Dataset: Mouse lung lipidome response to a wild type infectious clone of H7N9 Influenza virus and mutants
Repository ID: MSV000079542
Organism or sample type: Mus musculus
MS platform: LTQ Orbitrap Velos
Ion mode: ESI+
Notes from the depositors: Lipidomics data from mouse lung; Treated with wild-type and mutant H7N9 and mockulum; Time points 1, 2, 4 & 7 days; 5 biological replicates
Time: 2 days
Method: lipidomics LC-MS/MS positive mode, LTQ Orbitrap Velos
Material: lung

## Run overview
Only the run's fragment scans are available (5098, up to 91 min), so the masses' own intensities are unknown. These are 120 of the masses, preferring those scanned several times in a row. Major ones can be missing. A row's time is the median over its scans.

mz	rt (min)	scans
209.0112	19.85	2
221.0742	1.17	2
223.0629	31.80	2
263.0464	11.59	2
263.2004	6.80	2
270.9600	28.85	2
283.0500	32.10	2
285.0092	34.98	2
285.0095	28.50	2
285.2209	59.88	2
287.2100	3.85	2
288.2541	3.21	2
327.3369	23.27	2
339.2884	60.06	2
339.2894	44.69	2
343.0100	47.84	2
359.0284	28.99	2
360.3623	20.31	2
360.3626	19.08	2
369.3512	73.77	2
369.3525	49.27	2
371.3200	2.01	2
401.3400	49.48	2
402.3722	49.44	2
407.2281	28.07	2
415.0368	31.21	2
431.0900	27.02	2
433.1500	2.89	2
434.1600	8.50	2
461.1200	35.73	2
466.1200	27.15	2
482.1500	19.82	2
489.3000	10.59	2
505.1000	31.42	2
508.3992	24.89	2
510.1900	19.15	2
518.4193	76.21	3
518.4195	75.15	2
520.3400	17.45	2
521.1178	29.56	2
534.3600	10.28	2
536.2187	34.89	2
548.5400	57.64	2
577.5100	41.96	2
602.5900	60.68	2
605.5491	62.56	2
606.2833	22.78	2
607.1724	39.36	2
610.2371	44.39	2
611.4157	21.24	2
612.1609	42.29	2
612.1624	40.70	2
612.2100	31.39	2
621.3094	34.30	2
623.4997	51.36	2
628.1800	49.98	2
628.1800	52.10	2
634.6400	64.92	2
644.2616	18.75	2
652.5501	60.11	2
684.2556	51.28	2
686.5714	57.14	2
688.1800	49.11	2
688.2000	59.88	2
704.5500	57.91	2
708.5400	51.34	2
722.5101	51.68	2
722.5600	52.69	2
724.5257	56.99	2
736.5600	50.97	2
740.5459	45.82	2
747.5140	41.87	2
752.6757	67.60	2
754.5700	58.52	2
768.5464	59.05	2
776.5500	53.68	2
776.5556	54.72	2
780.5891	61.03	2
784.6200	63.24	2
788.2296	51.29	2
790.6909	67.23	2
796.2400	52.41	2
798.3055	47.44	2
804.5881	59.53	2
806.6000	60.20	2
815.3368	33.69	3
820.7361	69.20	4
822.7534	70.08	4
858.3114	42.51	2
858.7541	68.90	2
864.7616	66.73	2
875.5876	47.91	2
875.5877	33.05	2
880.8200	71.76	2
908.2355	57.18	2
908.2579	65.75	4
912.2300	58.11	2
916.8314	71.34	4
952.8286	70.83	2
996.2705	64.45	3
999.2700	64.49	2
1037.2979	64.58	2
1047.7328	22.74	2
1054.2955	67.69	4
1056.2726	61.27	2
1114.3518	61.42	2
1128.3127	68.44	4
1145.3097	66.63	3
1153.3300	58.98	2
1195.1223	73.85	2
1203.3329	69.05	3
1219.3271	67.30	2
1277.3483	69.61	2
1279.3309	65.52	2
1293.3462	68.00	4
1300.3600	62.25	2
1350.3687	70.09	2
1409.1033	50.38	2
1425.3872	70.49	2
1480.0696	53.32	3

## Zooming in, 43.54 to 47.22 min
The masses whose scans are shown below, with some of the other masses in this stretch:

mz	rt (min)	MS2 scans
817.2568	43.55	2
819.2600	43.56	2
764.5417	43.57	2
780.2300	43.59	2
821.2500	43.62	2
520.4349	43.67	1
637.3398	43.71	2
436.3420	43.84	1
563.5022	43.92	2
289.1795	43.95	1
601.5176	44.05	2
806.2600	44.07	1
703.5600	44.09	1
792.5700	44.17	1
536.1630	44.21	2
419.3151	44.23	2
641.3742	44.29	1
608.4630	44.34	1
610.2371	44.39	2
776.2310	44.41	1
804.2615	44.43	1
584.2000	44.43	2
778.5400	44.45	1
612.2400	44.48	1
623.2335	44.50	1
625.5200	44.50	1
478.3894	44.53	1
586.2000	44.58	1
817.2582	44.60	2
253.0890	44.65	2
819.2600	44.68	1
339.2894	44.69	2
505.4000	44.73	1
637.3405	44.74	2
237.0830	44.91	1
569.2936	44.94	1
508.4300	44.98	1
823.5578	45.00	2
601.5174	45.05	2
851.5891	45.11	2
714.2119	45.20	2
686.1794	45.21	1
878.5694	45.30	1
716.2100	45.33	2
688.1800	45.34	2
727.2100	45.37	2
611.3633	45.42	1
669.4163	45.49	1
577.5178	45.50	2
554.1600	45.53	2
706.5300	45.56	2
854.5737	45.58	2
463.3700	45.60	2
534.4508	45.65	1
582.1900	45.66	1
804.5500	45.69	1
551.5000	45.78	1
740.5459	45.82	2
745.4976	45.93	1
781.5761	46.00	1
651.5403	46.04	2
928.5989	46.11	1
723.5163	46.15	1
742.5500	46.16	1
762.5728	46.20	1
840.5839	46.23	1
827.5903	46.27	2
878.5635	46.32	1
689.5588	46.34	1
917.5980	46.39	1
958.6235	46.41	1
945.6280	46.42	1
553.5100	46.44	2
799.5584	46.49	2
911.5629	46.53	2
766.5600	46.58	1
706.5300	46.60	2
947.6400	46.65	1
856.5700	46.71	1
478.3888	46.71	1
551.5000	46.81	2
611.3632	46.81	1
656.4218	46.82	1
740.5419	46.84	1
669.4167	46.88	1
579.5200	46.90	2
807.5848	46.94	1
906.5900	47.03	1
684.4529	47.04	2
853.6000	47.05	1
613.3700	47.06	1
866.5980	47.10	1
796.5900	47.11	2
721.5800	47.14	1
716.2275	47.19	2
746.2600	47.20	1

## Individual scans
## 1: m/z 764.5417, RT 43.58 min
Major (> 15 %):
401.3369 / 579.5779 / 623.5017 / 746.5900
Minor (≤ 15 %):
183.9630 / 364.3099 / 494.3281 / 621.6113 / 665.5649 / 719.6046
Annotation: Ion formula probably C40H79NO10P+.

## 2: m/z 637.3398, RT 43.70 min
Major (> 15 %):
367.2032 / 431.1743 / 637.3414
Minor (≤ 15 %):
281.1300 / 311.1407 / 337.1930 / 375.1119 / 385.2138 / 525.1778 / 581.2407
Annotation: Ranked ion formulas (unconfirmed): C34H55O7P2+, score 0.31.

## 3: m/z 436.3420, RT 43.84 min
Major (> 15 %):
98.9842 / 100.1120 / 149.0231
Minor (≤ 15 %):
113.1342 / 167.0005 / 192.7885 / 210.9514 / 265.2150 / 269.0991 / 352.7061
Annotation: Ion formula probably C26H46NO4+. This ion alone may not settle the call.

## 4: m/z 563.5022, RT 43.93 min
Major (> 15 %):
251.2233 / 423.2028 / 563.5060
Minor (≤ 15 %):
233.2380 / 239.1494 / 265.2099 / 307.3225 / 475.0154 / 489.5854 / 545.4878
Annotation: Composition C36H67O4+; not identified further. A better scan would help confirm this.

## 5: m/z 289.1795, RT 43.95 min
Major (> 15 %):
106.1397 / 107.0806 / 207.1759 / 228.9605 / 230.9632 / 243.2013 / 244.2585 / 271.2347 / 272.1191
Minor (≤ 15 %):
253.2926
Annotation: Composition C18H25O3+; not identified further. A better scan would help confirm this. Some main peaks are unassigned, so the spectrum may be mixed.

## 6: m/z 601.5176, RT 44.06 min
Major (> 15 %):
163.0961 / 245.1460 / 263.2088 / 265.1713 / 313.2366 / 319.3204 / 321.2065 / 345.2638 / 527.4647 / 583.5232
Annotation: Ion formula probably C39H69O4+. A better scan would help confirm this.

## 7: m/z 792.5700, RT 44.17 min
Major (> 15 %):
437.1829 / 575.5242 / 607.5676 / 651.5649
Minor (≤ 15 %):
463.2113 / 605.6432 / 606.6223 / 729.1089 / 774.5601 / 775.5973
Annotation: [M+H]+ of PS 36:0, C42H82NO10P (rule-based lipid annotation).

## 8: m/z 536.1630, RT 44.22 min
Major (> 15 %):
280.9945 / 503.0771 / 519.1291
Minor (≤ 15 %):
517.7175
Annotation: Reads as siloxane background ion. A better scan would help confirm this.

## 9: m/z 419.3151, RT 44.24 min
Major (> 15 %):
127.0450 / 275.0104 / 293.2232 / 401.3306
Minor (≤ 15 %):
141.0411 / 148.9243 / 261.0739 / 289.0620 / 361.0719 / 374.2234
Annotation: Composition C26H43O4+; not identified further. A better scan would help confirm this. Some main peaks are unassigned, so the spectrum may be mixed.

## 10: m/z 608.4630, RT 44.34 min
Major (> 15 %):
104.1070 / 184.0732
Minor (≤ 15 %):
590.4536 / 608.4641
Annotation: Fragments are those of a lysophosphatidylcholine. Mass fits LPC 24:0, C32H66NO7P, as [M+H]+. Branching and the place of the chain on the backbone are not determined.

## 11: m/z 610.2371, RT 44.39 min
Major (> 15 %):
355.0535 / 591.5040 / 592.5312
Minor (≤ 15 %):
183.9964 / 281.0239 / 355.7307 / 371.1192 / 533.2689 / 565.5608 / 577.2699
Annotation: Reads as siloxane background ion. A better scan would help confirm this.

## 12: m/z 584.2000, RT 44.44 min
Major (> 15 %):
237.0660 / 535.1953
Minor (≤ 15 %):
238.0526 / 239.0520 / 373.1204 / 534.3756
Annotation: Ranked ion formulas (unconfirmed): C30H31N3NaO8+, score 0.09.

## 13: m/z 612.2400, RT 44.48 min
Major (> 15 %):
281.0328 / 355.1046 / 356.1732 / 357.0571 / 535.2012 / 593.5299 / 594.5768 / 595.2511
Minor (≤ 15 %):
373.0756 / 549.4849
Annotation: Reads as siloxane background ion. A better scan would help confirm this.

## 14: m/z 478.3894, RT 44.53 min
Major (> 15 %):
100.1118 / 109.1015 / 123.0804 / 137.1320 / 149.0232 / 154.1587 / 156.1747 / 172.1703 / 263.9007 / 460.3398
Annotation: By mass alone: 172.1703 C10H22NO+, 156.1747 C10H22N+, 154.1587 C10H20N+, 109.1015 C8H13+, 100.1118 C6H14N+.

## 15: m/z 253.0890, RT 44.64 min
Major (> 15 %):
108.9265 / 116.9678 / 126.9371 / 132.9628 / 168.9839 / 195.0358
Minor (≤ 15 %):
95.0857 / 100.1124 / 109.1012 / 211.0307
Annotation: By mass alone: 109.1012 C8H13+, 95.0857 C7H11+.

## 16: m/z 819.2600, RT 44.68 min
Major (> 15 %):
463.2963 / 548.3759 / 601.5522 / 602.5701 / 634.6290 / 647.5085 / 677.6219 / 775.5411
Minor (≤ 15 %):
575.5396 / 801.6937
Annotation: Ion formula probably C44H44NaO14+. Some main peaks are unassigned, so the spectrum may be mixed.

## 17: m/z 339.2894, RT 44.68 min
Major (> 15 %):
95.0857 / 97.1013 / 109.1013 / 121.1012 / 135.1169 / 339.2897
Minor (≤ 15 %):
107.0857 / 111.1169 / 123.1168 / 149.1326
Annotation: Composition C21H39O3+; not identified further.

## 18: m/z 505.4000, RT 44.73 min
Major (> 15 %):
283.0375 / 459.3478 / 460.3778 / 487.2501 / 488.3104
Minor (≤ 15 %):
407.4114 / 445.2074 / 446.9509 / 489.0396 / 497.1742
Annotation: Precursor loses CH3NO to 460.3778. Ion formula probably C30H53N2O4+.

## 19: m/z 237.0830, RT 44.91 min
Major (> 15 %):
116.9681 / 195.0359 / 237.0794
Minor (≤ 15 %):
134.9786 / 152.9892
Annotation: Reads as inorganic or metal-containing ion.

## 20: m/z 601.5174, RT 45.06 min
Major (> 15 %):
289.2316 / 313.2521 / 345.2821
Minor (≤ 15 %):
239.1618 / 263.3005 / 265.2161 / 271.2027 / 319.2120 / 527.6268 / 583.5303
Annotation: Ion formula probably C39H69O4+.

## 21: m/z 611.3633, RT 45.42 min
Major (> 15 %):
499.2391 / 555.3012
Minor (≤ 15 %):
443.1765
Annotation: Precursor loses C4H8 to 555.3012. Ion formula probably C40H52O3P+.
Chance of each structure for C40H51O3P [M+H]+: CC(C)(C)c1ccc(OP(Oc2ccc(-c3ccccc3)cc2)Oc2ccc(C(C)(C)C)cc2C(C)(C)C)c(C(C)(C)C)c1 (in silico): 10%; not listed: 90%

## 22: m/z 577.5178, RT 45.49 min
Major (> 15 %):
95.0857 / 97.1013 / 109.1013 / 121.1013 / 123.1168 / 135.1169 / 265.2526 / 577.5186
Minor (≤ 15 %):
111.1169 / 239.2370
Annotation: Composition C37H69O4+; not identified further. Class: Glycerolipids.

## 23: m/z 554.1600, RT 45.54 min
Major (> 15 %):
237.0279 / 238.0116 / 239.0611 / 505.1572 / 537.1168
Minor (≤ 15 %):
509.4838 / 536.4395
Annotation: Formula only (level 4): C26H22F3N7O2S, [M+H]+.

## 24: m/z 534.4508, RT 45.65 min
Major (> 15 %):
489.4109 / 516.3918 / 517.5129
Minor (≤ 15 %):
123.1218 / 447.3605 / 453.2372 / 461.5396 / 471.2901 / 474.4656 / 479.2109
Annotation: Ion formula probably C33H60NO4+. Some main peaks are unassigned, so the spectrum may be mixed.

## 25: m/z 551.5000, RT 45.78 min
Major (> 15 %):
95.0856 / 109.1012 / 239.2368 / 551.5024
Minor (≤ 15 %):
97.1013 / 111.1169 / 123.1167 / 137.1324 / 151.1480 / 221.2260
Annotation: Composition C35H67O4+; not identified further.

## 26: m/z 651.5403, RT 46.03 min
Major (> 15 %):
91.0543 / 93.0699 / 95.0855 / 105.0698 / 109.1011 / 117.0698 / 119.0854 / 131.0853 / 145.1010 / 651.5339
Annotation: By mass alone: 131.0853 C10H11+, 119.0854 C9H11+, 109.1011 C8H13+, 95.0855 C7H11+, 91.0543 C7H7+. Ranked ion formulas (unconfirmed): C36H75O9+, score 0.33.

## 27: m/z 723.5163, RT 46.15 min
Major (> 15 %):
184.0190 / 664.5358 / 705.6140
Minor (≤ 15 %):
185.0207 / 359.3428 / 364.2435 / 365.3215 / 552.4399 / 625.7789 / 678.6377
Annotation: Ion formula probably C38H76O10P+. This ion alone may not settle the call. Some main peaks are unassigned, so the spectrum may be mixed.

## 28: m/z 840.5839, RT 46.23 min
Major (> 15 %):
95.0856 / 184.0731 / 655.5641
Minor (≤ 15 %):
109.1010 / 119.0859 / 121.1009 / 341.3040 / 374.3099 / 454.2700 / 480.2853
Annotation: By mass alone: 121.1009 C9H13+, 119.0859 C9H11+, 109.1010 C8H13+, 95.0856 C7H11+.

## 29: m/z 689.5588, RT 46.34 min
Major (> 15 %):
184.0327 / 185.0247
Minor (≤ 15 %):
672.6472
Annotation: Ion formula probably C38H78N2O6P+. A better scan would help confirm this.

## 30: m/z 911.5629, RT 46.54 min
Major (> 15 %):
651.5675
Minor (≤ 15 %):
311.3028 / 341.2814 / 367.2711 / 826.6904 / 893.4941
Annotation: Composition C49H84O13P+; not identified further. A better scan would help confirm this.

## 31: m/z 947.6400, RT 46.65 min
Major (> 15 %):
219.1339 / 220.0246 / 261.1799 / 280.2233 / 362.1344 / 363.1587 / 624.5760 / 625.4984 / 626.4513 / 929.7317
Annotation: Unknown.

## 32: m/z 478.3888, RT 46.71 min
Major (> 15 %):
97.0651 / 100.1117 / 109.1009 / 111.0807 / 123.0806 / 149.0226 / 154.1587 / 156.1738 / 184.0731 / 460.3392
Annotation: By mass alone: 154.1587 C10H20N+, 123.0806 C8H11O+, 111.0807 C7H11O+, 109.1009 C8H13+, 100.1117 C6H14N+.

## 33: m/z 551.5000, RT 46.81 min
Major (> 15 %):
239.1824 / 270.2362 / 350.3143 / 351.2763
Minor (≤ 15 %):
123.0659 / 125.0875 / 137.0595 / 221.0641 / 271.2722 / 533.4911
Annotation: Composition C35H67O4+; not identified further. A better scan would help confirm this.

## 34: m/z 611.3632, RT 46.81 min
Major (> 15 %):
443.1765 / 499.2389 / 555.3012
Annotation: Precursor loses C4H8 to 555.3012. Ion formula probably C40H52O3P+. Class: Benzene and substituted derivatives.
Chance of each structure for C40H51O3P [M+H]+: CC(C)(C)c1ccc(OP(Oc2ccc(-c3ccccc3)cc2)Oc2ccc(C(C)(C)C)cc2C(C)(C)C)c(C(C)(C)C)c1 (in silico): 10%; not listed: 90%

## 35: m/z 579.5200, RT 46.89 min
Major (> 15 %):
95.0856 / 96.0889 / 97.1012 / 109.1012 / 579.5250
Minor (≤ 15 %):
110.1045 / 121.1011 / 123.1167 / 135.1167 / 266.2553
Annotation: By mass alone: 135.1167 C10H15+, 121.1011 C9H13+, 109.1012 C8H13+, 97.1012 C7H13+, 95.0856 C7H11+.

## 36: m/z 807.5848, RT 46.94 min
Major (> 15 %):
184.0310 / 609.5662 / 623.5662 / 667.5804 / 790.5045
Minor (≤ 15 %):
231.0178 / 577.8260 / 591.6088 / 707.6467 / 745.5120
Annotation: Likely the lipid PC 34:2;O2 (C42H80NO10P, [M+NH4]+). A better scan would help confirm this.

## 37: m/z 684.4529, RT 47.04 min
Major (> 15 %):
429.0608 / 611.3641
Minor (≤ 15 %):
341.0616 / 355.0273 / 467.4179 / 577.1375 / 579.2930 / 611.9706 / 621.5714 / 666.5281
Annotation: Reads as siloxane background ion. A better scan would help confirm this.

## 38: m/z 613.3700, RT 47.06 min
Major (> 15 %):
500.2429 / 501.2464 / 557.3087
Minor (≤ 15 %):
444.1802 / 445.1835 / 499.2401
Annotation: Precursor loses C4H8 to 557.3087. Ranked ion formulas (unconfirmed): C36H53O8+, score 0.08.

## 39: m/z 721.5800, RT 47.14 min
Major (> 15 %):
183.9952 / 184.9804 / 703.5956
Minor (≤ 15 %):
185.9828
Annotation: Ion formula probably C39H82N2O7P+. A better scan would help confirm this.

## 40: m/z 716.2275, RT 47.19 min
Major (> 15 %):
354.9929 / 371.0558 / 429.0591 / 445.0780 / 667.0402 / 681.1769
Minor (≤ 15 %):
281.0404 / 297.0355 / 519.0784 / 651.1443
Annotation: Reads as siloxane background ion. A better scan would help confirm this.

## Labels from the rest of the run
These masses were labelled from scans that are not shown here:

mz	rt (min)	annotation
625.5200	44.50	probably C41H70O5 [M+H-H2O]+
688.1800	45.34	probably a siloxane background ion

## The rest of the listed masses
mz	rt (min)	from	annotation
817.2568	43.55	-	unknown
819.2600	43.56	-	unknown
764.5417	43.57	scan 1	tentatively C40H79NO10P+
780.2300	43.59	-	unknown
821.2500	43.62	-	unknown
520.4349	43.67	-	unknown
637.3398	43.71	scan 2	unknown
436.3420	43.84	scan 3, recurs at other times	tentatively C26H46NO4+ (perhaps background, or a peak's tail)
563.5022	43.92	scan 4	probably C36H67O4+
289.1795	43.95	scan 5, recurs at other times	probably C18H25O3+ (the spectrum may be mixed) (perhaps background, or a peak's tail)
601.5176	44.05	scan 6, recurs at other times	tentatively C39H69O4+ (perhaps background, or a peak's tail)
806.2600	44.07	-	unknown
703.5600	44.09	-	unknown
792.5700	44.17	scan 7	PS 36:0, C42H82NO10P [M+H]+
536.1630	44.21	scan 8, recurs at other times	probably a siloxane background ion (perhaps background, or a peak's tail)
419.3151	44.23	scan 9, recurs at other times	probably C26H43O4+ (the spectrum may be mixed) (perhaps background, or a peak's tail)
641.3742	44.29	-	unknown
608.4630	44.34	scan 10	LPC 24:0, C32H66NO7P [M+H]+
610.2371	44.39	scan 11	probably a siloxane background ion
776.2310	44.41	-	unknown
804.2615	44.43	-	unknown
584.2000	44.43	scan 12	unknown
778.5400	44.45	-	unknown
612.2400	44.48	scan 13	probably a siloxane background ion
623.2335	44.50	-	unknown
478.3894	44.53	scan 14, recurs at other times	unknown (perhaps background, or a peak's tail)
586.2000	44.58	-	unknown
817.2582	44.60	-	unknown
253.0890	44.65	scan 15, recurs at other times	unknown (perhaps background, or a peak's tail)
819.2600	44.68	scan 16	tentatively C44H44NaO14+ (the spectrum may be mixed)
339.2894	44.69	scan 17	C21H39O3+
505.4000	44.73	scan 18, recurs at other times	tentatively C30H53N2O4+ (perhaps background, or a peak's tail)
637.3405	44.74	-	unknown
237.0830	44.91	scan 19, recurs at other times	probably an inorganic or metal-containing ion (perhaps background, or a peak's tail)
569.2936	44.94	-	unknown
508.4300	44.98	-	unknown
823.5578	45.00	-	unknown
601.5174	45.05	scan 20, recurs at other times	tentatively C39H69O4+ (perhaps background, or a peak's tail)
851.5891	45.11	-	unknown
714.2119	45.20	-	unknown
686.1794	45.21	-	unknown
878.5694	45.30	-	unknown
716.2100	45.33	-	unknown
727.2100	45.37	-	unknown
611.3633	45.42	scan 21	tentatively C40H52O3P+
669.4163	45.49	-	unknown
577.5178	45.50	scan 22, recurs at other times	C37H69O4+ (perhaps background, or a peak's tail)
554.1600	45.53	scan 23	probably C26H22F3N7O2S [M+H]+
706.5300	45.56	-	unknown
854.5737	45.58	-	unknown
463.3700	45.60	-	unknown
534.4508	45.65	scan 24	tentatively C33H60NO4+ (the spectrum may be mixed)
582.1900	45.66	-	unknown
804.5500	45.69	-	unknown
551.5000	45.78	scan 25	C35H67O4+
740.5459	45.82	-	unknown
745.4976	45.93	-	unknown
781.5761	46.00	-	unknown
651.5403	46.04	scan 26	unknown
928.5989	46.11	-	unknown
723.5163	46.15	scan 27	tentatively C38H76O10P+ (the spectrum may be mixed)
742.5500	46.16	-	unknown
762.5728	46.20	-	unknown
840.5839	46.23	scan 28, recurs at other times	unknown (perhaps background, or a peak's tail)
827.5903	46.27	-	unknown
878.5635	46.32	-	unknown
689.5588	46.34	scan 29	tentatively C38H78N2O6P+
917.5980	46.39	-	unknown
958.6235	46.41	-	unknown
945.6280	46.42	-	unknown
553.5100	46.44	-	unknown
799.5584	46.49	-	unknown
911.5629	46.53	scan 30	probably C49H84O13P+
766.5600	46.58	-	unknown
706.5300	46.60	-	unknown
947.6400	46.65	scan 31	unknown
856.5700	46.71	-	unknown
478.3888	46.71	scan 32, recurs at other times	unknown (perhaps background, or a peak's tail)
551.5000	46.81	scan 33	probably C35H67O4+
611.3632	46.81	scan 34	tentatively C40H52O3P+
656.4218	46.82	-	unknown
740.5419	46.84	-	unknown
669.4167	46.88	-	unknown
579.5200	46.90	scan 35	unknown
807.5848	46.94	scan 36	likely PC 34:2;O2, C42H80NO10P [M+NH4]+
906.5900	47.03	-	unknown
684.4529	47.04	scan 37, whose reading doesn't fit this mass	unknown
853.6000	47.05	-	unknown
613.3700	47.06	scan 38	unknown
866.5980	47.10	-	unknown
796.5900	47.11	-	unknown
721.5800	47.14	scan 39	tentatively C39H82N2O7P+
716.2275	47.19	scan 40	probably a siloxane background ion
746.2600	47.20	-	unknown